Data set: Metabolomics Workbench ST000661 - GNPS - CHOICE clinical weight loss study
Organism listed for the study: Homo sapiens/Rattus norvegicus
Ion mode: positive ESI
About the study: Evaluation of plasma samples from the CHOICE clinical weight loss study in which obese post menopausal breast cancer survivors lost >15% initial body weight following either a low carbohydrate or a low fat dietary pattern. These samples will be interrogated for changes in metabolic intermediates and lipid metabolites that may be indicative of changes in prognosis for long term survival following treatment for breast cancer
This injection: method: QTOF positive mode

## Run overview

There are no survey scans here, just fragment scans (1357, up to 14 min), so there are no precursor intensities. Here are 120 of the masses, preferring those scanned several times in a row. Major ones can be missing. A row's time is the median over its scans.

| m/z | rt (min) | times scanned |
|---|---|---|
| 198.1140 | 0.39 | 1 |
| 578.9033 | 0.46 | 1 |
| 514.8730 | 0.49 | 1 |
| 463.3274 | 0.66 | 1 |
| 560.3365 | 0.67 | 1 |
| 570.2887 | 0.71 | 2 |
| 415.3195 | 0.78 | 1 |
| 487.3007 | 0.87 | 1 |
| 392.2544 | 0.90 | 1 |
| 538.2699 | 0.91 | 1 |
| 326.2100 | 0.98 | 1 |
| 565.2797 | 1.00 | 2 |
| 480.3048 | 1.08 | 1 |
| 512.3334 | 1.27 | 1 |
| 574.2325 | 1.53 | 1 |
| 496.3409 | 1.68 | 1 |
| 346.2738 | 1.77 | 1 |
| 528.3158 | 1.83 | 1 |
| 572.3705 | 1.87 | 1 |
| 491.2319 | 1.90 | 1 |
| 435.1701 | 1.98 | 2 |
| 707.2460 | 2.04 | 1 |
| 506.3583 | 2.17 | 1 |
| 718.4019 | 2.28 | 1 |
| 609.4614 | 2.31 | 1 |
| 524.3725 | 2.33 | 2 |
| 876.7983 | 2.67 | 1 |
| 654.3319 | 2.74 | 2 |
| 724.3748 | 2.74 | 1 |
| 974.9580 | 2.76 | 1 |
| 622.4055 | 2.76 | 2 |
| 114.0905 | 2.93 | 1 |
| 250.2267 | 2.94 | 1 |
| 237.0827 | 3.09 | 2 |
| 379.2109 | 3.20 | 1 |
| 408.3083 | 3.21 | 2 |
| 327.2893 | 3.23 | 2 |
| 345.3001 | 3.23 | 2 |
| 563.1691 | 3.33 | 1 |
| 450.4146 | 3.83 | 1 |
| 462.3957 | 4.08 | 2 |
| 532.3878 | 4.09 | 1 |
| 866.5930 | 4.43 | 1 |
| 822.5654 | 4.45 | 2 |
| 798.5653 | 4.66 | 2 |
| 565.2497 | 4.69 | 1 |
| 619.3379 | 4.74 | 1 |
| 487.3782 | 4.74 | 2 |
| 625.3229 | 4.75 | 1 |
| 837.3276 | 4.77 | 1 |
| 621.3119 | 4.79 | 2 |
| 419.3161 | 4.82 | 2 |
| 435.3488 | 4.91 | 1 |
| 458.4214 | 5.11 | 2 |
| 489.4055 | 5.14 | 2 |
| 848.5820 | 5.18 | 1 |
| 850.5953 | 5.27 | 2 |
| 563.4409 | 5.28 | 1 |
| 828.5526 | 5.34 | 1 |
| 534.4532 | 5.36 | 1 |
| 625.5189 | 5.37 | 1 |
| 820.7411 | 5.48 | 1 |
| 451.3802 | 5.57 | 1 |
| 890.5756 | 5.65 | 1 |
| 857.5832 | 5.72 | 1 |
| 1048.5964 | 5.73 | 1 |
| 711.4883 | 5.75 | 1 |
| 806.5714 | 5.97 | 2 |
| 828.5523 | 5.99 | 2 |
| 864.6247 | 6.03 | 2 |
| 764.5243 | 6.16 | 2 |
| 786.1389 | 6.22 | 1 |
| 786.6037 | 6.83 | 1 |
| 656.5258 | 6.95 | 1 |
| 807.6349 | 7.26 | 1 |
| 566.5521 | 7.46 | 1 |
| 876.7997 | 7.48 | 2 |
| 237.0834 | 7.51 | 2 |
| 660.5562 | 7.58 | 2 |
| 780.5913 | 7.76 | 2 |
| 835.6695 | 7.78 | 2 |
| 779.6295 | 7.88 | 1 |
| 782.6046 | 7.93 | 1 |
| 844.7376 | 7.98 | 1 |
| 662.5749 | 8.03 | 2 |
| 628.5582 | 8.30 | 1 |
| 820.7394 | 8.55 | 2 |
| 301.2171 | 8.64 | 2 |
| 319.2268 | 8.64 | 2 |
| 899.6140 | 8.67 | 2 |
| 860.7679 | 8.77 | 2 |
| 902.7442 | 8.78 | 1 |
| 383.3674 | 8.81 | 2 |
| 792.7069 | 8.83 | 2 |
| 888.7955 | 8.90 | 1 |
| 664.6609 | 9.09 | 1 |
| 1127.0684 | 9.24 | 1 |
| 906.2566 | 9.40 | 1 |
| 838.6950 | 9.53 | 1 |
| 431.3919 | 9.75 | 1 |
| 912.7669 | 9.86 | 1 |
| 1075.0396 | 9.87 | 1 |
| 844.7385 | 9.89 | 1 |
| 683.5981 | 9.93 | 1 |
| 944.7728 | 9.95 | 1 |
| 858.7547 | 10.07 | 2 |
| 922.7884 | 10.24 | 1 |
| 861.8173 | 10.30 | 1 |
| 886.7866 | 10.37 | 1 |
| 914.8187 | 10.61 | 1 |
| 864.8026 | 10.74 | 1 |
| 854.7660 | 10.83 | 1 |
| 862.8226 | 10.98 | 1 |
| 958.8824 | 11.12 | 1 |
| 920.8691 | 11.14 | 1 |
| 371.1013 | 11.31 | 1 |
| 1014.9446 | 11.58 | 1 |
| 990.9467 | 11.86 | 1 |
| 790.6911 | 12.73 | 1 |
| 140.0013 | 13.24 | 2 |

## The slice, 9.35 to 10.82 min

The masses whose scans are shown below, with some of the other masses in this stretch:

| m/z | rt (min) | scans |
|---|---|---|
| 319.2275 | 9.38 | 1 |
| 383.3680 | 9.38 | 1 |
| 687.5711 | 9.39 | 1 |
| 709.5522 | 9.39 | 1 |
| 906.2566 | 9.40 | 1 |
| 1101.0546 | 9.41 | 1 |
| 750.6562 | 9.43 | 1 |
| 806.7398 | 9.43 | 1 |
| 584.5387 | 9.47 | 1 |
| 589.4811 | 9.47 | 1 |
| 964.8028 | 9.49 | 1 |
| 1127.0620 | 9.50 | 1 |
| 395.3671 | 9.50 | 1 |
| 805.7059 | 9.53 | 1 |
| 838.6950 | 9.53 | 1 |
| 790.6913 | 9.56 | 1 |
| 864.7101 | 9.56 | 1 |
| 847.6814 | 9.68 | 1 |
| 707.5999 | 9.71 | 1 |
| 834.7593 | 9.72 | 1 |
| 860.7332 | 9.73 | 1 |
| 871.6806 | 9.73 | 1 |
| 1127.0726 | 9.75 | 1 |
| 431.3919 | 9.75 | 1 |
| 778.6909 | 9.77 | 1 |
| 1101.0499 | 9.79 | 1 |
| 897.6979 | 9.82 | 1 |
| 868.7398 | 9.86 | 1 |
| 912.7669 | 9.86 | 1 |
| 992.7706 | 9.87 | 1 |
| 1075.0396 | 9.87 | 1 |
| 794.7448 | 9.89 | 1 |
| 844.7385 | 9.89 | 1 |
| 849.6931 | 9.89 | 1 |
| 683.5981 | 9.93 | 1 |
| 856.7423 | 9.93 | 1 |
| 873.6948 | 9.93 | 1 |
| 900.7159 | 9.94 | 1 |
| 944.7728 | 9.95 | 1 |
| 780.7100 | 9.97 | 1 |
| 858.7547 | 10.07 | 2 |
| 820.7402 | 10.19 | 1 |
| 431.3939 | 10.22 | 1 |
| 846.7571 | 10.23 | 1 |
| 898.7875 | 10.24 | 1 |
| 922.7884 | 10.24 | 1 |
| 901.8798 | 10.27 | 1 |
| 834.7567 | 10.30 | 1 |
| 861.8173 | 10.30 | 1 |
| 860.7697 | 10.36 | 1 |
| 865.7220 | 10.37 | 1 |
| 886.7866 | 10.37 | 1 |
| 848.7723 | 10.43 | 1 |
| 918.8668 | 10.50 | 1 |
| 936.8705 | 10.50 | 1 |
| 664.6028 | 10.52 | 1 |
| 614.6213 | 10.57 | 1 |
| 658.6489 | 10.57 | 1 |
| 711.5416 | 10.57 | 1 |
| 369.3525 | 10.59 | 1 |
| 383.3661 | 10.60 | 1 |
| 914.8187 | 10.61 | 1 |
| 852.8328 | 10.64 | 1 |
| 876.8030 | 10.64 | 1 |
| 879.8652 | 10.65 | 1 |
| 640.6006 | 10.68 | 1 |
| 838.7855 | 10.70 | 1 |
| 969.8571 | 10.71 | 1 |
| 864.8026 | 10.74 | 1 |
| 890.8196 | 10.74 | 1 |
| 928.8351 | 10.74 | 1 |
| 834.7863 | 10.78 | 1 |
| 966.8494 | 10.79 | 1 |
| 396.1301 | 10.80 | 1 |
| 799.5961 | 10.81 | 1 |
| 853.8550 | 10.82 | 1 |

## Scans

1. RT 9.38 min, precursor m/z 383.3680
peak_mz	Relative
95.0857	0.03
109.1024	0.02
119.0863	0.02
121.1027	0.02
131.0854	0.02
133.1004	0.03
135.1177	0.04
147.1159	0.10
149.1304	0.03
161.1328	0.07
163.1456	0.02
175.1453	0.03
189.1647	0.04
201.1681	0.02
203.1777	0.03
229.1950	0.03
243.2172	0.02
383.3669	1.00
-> By mass alone: 161.1328 C12H17+, 135.1177 C10H15+, 131.0854 C10H11+, 121.1027 C9H13+, 119.0863 C9H11+, 109.1024 C8H13+, 95.0857 C7H11+.

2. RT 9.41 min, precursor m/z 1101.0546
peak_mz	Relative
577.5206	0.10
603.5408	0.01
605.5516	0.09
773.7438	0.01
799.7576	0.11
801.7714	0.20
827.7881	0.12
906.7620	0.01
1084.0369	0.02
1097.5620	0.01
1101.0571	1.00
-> Ion formula probably C71H138NO6+.
Peak formulas, by exact mass: 799.7576 C53H99O4+; 801.7714 C53H101O4+; 827.7881 C55H103O4+; 1084.0369 C71H135O6+ loss of NH3; 1101.0571 C71H138NO6+ precursor

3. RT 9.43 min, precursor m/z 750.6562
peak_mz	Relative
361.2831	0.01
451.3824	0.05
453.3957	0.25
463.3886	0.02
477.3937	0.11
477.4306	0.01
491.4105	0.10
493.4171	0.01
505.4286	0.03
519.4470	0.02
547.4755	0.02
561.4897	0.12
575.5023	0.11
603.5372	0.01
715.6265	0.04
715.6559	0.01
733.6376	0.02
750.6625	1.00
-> Ion formula probably C46H88NO6+.
Peak formulas, by exact mass: 451.3824 C28H51O4+; 453.3957 C28H53O4+; 477.3937 C30H53O4+; 477.4306 C31H57O3+; 491.4105 C31H55O4+; 505.4286 C32H57O4+; 547.4755 C35H63O4+; 561.4897 C36H65O4+ loss of C10H23NO2; 575.5023 C37H67O4+ loss of C9H21NO2; 603.5372 C39H71O4+ loss of C7H17NO2; 715.6265 C46H83O5+ loss of H2O + NH3; 733.6376 C46H85O6+ loss of NH3; 750.6625 C46H88NO6+ precursor

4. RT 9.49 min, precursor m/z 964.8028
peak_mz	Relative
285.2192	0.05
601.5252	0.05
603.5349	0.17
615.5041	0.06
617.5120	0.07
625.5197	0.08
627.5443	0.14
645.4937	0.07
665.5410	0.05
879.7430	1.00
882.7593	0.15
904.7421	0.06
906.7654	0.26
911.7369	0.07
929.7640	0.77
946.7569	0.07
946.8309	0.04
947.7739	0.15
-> Precursor loses NH3 to 947.7739, H2O + NH3 to 929.7640.

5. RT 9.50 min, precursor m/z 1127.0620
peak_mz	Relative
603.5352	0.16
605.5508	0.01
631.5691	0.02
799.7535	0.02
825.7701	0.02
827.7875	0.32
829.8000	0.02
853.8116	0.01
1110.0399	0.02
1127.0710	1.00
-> Ion formula probably C73H140NO6+.
Peak formulas, by exact mass: 631.5691 C41H75O4+; 799.7535 C53H99O4+; 825.7701 C55H101O4+; 827.7875 C55H103O4+; 829.8000 C55H105O4+; 1110.0399 C73H137O6+ loss of NH3; 1127.0710 C73H140NO6+ precursor

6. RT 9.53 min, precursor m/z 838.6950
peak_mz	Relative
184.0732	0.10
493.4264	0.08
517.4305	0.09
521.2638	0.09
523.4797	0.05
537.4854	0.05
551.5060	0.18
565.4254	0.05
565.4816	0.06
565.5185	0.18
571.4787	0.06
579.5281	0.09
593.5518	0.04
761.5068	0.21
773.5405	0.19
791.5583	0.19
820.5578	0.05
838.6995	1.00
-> Level 4: C53H92NO6+.
Peak formulas, by exact mass: 493.4264 C31H57O4+; 523.4797 C36H61NO+•; 551.5060 C35H67O4+; 565.4254 C37H57O4+; 565.4816 C35H65O5+; 565.5185 C36H69O4+; 593.5518 C38H73O4+; 838.6995 C53H92NO6+ precursor

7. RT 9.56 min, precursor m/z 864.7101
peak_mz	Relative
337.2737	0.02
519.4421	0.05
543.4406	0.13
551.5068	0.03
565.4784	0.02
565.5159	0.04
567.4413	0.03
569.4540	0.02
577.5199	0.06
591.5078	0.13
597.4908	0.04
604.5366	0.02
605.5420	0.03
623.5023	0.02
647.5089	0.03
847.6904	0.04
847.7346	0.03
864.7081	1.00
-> The ion is C55H94NO6+. Likely class: Glycerolipids.
Peak formulas, by exact mass: 337.2737 C21H37O3+; 519.4421 C33H59O4+; 543.4406 C35H59O4+; 551.5068 C35H67O4+; 567.4413 C37H59O4+; 577.5199 C37H69O4+; 597.4908 C39H65O4+; 605.5420 C38H71NO4+•; 623.5023 C41H67O4+; 647.5089 C43H67O4+; 864.7081 C55H94NO6+ precursor

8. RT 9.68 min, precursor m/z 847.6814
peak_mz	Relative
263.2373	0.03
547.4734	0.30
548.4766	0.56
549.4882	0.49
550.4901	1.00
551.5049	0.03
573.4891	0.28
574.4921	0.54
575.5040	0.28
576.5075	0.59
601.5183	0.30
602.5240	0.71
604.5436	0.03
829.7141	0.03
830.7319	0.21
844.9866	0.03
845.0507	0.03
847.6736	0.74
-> Ion formula probably C53H92NaO6+. This spectrum alone may not be enough to confirm it.

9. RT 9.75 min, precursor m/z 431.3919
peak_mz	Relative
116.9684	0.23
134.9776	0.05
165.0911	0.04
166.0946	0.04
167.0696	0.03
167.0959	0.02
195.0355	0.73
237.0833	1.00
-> Ion formula probably C29H51O2+. Some main peaks are unassigned, so the spectrum may be mixed.

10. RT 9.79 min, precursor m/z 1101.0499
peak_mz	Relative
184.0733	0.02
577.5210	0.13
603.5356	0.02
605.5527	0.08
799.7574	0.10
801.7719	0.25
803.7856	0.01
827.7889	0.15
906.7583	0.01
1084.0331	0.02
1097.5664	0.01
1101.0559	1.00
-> Ion formula probably C71H138NO6+.
Peak formulas, by exact mass: 799.7574 C53H99O4+; 801.7719 C53H101O4+; 827.7889 C55H103O4+; 1084.0331 C71H135O6+ loss of NH3; 1101.0559 C71H138NO6+ precursor

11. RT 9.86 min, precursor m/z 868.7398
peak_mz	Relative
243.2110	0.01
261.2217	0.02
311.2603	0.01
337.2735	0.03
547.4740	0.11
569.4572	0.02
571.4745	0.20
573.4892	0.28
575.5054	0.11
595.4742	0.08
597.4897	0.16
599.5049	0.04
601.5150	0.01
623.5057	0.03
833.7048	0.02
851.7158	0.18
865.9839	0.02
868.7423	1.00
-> triacylglycerol; TG 52:6; C55H94O6; [M+NH4]+. Only the total of carbons and double bonds is known.
Peak formulas, by exact mass: 243.2110 C18H27+; 261.2217 C18H29O+; 311.2603 C19H35O3+; 337.2735 C21H37O3+; 547.4740 C35H63O4+; 569.4572 C37H61O4+; 571.4745 C37H63O4+; 573.4892 C37H65O4+; 575.5054 C37H67O4+; 595.4742 C39H63O4+; 597.4897 C39H65O4+; 599.5049 C39H67O4+; 623.5057 C41H67O4+; 833.7048 C55H93O5+ loss of H2O + NH3; 851.7158 C55H95O6+ loss of NH3; 868.7423 C55H98NO6+ precursor

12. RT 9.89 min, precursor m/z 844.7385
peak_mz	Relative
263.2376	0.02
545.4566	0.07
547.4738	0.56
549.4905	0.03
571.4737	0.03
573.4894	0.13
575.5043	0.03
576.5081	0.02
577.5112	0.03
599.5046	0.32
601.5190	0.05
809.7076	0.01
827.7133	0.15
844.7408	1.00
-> [M+NH4]+ of TG 50:4, C53H94O6 (rule-based lipid annotation).
Peak formulas, by exact mass: 545.4566 C35H61O4+; 547.4738 C35H63O4+; 549.4905 C35H65O4+; 571.4737 C37H63O4+; 573.4894 C37H65O4+; 575.5043 C37H67O4+; 599.5046 C39H67O4+; 601.5190 C39H69O4+; 827.7133 C53H95O6+ loss of NH3; 844.7408 C53H98NO6+ precursor

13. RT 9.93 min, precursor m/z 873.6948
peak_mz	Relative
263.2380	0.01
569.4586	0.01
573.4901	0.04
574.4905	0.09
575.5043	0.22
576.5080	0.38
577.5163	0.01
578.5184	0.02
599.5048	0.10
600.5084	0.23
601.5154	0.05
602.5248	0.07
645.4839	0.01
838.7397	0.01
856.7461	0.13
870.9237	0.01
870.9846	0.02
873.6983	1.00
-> Appears at about the same time as scan 11, and the two masses fit one molecule, C55H94O6, as [M+NH4]+ there and [M+Na]+ here. So this ion is probably C55H94NaO6+.
Peak formulas, by exact mass: 601.5154 C37H70NaO4+; 873.6983 C55H94NaO6+ precursor

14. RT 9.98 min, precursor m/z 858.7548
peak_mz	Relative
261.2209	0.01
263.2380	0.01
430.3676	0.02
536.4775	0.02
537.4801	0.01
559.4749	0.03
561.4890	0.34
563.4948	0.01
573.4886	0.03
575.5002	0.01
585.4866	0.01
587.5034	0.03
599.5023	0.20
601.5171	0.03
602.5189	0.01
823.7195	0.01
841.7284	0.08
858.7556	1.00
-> triacylglycerol; TG 51:4; C54H96O6; [M+NH4]+.
Peak formulas, by exact mass: 430.3676 C28H48NO2+; 559.4749 C36H63O4+; 561.4890 C36H65O4+; 573.4886 C37H65O4+; 587.5034 C38H67O4+; 599.5023 C39H67O4+; 601.5171 C39H69O4+; 841.7284 C54H97O6+ loss of NH3; 858.7556 C54H100NO6+ precursor

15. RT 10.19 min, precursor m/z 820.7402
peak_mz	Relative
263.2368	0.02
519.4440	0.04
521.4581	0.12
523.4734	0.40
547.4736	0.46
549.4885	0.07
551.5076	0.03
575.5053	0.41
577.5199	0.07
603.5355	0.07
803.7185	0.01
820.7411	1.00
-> Level 3: TG 48:2 | C51H94O6 | [M+NH4]+.
Peak formulas, by exact mass: 263.2368 C18H31O+; 519.4440 C33H59O4+; 521.4581 C33H61O4+; 523.4734 C33H63O4+; 547.4736 C35H63O4+; 549.4885 C35H65O4+; 551.5076 C35H67O4+; 575.5053 C37H67O4+; 577.5199 C37H69O4+; 603.5355 C39H71O4+; 820.7411 C51H98NO6+ precursor

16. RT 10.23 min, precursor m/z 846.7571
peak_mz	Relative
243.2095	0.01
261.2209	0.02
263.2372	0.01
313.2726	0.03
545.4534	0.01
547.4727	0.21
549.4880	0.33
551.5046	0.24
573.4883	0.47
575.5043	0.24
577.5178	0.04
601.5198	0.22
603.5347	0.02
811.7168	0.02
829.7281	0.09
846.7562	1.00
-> Level 3: TG 50:3 | C53H96O6 | [M+NH4]+. Sum composition; the individual chains are not resolved.
Peak formulas, by exact mass: 261.2209 C18H29O+; 313.2726 C19H37O3+; 547.4727 C35H63O4+; 549.4880 C35H65O4+; 551.5046 C35H67O4+; 573.4883 C37H65O4+; 575.5043 C37H67O4+; 577.5178 C37H69O4+; 601.5198 C39H69O4+; 603.5347 C39H71O4+; 811.7168 C53H95O5+ loss of H2O + NH3; 829.7281 C53H97O6+ loss of NH3; 846.7562 C53H100NO6+ precursor

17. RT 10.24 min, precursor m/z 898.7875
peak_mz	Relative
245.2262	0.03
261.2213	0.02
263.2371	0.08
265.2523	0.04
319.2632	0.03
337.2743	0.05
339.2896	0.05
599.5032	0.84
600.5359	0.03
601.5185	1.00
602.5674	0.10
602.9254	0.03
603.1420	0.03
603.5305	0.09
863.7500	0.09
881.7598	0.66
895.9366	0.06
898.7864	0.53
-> Level 3: TG 54:5 | C57H100O6 | [M+NH4]+.
Peak formulas, by exact mass: 263.2371 C18H31O+; 337.2743 C21H37O3+; 339.2896 C21H39O3+; 599.5032 C39H67O4+; 601.5185 C39H69O4+; 863.7500 C57H99O5+ loss of H2O + NH3; 881.7598 C57H101O6+ loss of NH3; 898.7864 C57H104NO6+ precursor

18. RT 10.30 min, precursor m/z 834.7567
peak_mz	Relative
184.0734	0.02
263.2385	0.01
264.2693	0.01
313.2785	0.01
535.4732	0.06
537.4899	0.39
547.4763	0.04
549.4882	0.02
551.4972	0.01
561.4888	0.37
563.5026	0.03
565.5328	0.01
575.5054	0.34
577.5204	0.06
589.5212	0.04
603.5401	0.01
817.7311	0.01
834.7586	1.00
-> triacylglycerol; TG 49:2; C52H96O6; [M+NH4]+.
Peak formulas, by exact mass: 535.4732 C34H63O4+; 537.4899 C34H65O4+; 547.4763 C35H63O4+; 549.4882 C35H65O4+; 561.4888 C36H65O4+; 563.5026 C36H67O4+; 575.5054 C37H67O4+; 577.5204 C37H69O4+; 589.5212 C38H69O4+; 834.7586 C52H100NO6+ precursor

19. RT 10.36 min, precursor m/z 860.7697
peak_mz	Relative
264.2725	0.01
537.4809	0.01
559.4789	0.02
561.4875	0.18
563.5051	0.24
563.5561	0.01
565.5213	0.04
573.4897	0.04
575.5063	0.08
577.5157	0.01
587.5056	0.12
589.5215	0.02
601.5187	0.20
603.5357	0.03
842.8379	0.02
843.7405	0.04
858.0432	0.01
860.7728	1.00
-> Lipid: TG 51:3 (C54H98O6, [M+NH4]+).
Peak formulas, by exact mass: 561.4875 C36H65O4+; 563.5051 C36H67O4+; 565.5213 C36H69O4+; 573.4897 C37H65O4+; 575.5063 C37H67O4+; 587.5056 C38H67O4+; 589.5215 C38H69O4+; 601.5187 C39H69O4+; 603.5357 C39H71O4+; 843.7405 C54H99O6+ loss of NH3; 860.7728 C54H102NO6+ precursor

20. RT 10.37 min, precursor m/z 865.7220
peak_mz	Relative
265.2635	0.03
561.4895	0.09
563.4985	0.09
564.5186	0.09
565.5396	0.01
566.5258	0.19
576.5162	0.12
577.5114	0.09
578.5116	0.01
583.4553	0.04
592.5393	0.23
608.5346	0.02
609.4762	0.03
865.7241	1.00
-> Comes out with scan 19, and together they fit one molecule, C54H98O6, as [M+NH4]+ there and [M+Na]+ here. That would make the ion C54H98NaO6+.
Peak formulas, by exact mass: 565.5396 C40H69O+; 576.5162 C37H68O4+•; 865.7241 C54H98NaO6+ precursor

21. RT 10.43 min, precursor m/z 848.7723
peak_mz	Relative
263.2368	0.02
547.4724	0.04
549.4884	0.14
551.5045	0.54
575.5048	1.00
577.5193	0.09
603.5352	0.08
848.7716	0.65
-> [M+NH4]+ of TG 50:2, C53H98O6 (rule-based lipid annotation).
Peak formulas, by exact mass: 547.4724 C35H63O4+; 549.4884 C35H65O4+; 551.5045 C35H67O4+; 575.5048 C37H67O4+; 577.5193 C37H69O4+; 603.5352 C39H71O4+; 848.7716 C53H102NO6+ precursor

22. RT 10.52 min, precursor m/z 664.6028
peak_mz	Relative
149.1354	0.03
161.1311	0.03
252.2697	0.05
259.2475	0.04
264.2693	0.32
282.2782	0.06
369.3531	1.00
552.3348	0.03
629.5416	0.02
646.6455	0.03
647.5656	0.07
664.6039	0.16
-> Ion formula probably C45H78NO2+. Likely class: Steroids and steroid derivatives. A better scan would help confirm this.
Peak formulas, by exact mass: 252.2697 C17H34N+; 264.2693 C18H34N+; 282.2782 C18H36NO+; 369.3531 C27H45+; 664.6039 C45H78NO2+ precursor

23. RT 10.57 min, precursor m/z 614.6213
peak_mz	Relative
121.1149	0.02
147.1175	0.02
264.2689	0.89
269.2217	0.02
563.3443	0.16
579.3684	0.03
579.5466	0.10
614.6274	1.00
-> Tentative formulas, best first: C42H80NO+, score 0.10.

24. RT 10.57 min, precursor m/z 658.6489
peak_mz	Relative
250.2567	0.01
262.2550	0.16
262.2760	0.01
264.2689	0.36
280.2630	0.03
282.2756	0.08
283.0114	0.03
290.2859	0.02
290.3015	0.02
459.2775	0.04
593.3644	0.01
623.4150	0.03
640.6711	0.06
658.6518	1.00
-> Cer 44:2;O2, C44H85NO3, [M+H-H2O]+; ceramide by its class-specific fragments.
Peak formulas, by exact mass: 262.2550 C18H32N+; 264.2689 C18H34N+; 280.2630 C18H34NO+; 290.2859 C20H36N+; 658.6518 C44H84NO2+ precursor

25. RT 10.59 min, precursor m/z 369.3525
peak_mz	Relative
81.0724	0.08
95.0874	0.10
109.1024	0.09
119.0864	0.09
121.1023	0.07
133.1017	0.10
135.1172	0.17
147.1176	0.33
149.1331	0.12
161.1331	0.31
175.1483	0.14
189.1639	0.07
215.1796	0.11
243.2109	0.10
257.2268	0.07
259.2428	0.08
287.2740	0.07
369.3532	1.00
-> The ion is C27H45+. Likely class: Steroids and steroid derivatives.
Peak formulas, by exact mass: 109.1024 C8H13+; 119.0864 C9H11+; 121.1023 C9H13+; 133.1017 C10H13+; 135.1172 C10H15+; 147.1176 C11H15+; 149.1331 C11H17+; 161.1331 C12H17+; 175.1483 C13H19+ loss of C14H26; 189.1639 C14H21+ loss of C13H24; 215.1796 C16H23+ loss of C11H22; 243.2109 C18H27+ loss of C9H18; 257.2268 C19H29+ loss of C8H16; 259.2428 C19H31+ loss of C8H14; 287.2740 C21H35+ loss of C6H10; 369.3532 C27H45+ precursor

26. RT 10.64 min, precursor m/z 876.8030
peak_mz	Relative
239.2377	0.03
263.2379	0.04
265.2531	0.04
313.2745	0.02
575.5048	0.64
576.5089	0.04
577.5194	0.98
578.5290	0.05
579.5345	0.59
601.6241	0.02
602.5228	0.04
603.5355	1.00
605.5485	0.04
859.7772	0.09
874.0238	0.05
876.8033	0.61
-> [M+NH4]+ of TG 52:2, C55H102O6 (rule-based lipid annotation).
Peak formulas, by exact mass: 265.2531 C18H33O+; 575.5048 C37H67O4+; 577.5194 C37H69O4+; 579.5345 C37H71O4+; 603.5355 C39H71O4+; 605.5485 C39H73O4+; 859.7772 C55H103O6+ loss of NH3; 876.8033 C55H106NO6+ precursor

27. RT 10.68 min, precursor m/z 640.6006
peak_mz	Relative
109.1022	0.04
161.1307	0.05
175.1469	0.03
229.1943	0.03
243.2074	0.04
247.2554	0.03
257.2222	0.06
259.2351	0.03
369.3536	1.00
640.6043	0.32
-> [M+NH4]+ of CE 16:1, C43H74O2 (rule-based lipid annotation).
Peak formulas, by exact mass: 369.3536 C27H45+; 640.6043 C43H78NO2+ precursor

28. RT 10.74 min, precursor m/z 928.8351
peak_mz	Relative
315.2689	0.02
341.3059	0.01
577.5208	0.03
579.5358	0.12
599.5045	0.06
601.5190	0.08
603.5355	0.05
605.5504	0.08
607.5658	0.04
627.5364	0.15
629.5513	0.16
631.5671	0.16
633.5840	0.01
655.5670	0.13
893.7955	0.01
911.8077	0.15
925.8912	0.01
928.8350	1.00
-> Lipid: TG 56:4 (C59H106O6, [M+NH4]+).
Peak formulas, by exact mass: 315.2689 C22H35O+; 341.3059 C21H41O3+; 577.5208 C37H69O4+; 579.5358 C37H71O4+; 599.5045 C39H67O4+; 601.5190 C39H69O4+; 603.5355 C39H71O4+; 605.5504 C39H73O4+; 607.5658 C39H75O4+; 627.5364 C41H71O4+; 629.5513 C41H73O4+; 631.5671 C41H75O4+; 633.5840 C41H77O4+; 655.5670 C43H75O4+; 893.7955 C59H105O5+ loss of H2O + NH3; 911.8077 C59H107O6+ loss of NH3; 928.8350 C59H110NO6+ precursor

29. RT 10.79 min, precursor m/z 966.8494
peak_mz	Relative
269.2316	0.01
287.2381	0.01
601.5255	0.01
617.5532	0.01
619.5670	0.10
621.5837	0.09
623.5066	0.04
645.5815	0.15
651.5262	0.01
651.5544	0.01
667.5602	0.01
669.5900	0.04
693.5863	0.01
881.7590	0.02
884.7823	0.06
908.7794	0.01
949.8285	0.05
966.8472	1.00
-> The ion is C62H112NO6+.
Peak formulas, by exact mass: 287.2381 C20H31O+; 601.5255 C39H69O4+; 617.5532 C40H73O4+; 619.5670 C40H75O4+; 621.5837 C40H77O4+; 623.5066 C41H67O4+; 645.5815 C42H77O4+; 651.5544 C40H75O6+; 693.5863 C46H77O4+; 881.7590 C57H101O6+ loss of C5H11N; 884.7823 C60H102NO3+; 908.7794 C58H102NO6+ loss of C4H10; 949.8285 C62H109O6+ loss of NH3; 966.8472 C62H112NO6+ precursor

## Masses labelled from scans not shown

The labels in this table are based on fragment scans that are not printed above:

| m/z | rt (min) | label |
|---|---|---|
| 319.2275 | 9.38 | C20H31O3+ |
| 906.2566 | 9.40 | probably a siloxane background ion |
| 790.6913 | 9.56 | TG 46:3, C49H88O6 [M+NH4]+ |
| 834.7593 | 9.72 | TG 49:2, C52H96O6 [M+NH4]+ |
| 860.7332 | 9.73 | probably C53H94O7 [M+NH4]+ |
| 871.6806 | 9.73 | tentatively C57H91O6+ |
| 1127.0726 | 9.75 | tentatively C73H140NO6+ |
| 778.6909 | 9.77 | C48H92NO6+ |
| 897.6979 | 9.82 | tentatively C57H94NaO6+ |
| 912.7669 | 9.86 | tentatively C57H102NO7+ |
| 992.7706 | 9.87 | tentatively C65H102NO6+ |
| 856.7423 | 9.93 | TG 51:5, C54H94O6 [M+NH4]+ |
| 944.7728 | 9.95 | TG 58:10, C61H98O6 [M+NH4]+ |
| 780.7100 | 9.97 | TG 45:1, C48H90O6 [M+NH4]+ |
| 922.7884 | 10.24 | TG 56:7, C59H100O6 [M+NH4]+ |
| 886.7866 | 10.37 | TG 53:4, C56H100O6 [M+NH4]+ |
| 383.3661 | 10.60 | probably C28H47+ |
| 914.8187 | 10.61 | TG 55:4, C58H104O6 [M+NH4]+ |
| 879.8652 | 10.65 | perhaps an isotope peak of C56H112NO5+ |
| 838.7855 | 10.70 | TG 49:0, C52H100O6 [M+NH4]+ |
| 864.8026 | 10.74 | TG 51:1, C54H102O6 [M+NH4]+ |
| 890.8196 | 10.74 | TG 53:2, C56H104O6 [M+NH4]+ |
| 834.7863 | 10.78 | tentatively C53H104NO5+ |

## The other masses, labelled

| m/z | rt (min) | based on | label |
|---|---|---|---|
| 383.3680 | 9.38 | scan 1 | unassigned |
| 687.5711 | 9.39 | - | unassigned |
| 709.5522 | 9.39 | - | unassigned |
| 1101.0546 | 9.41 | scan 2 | tentatively C71H138NO6+ |
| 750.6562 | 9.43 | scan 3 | tentatively C46H88NO6+ |
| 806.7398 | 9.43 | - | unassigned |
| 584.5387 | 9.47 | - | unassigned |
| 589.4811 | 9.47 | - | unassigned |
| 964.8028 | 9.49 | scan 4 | unassigned |
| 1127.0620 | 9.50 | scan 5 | tentatively C73H140NO6+ |
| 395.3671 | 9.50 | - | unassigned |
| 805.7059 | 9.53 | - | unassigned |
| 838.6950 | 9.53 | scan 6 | C53H92NO6+ |
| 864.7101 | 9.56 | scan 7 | C55H94NO6+ |
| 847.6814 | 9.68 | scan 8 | tentatively C53H92NaO6+ |
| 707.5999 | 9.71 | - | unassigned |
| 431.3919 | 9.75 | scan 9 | tentatively C29H51O2+ (the spectrum may be mixed) |
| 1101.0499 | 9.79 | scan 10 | tentatively C71H138NO6+ |
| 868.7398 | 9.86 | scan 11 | TG 52:6, C55H94O6 [M+NH4]+ |
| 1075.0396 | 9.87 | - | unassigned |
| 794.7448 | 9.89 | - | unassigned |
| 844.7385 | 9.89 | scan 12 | TG 50:4, C53H94O6 [M+NH4]+ |
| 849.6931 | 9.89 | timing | probably [M+Na]+ of the molecule that gives 844.7385 (TG 50:4) |
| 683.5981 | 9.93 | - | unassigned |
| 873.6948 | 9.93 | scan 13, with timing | probably [M+Na]+ of the molecule that gives 868.7398 (TG 52:6) |
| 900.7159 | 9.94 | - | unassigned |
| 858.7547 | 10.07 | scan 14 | TG 51:4, C54H96O6 [M+NH4]+ |
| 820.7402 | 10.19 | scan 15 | TG 48:2, C51H94O6 [M+NH4]+ |
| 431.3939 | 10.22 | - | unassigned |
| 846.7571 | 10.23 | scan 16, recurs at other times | TG 50:3, C53H96O6 [M+NH4]+ (perhaps background, or a peak's tail) |
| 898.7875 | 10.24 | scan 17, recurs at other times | TG 54:5, C57H100O6 [M+NH4]+ (perhaps background, or a peak's tail) |
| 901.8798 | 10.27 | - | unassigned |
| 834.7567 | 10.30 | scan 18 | TG 49:2, C52H96O6 [M+NH4]+ |
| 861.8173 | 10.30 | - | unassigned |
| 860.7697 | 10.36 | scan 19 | TG 51:3, C54H98O6 [M+NH4]+ |
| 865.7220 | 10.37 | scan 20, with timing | probably [M+Na]+ of the molecule that gives 860.7697 (TG 51:3) |
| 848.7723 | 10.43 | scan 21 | TG 50:2, C53H98O6 [M+NH4]+ |
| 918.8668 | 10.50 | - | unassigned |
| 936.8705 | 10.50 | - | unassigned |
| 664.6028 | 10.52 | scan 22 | tentatively C45H78NO2+ |
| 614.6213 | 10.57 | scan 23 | unassigned |
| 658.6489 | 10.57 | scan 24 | Cer 44:2;O2, C44H85NO3 [M+H-H2O]+ |
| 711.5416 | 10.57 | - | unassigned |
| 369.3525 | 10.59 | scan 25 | C27H45+ |
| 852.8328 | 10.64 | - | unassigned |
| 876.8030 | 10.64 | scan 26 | TG 52:2, C55H102O6 [M+NH4]+ |
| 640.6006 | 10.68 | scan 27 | CE 16:1, C43H74O2 [M+NH4]+ |
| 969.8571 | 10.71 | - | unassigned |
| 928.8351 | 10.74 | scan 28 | TG 56:4, C59H106O6 [M+NH4]+ |
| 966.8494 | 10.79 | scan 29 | C62H112NO6+ |
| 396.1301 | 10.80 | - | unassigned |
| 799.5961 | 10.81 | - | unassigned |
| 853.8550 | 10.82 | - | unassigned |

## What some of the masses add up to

- At 9.86 min, 2 masses probably come from one molecule, TG 52:6 (C55H94O6): 868.7398 [M+NH4]+ and 873.6948 [M+Na]+.
- At 9.89 min, 2 masses probably come from one molecule, TG 50:4 (C53H94O6): 844.7385 [M+NH4]+ and 849.6931 [M+Na]+.
- At 10.36 min, 2 masses probably come from one molecule, TG 51:3 (C54H98O6): 860.7697 [M+NH4]+ and 865.7220 [M+Na]+.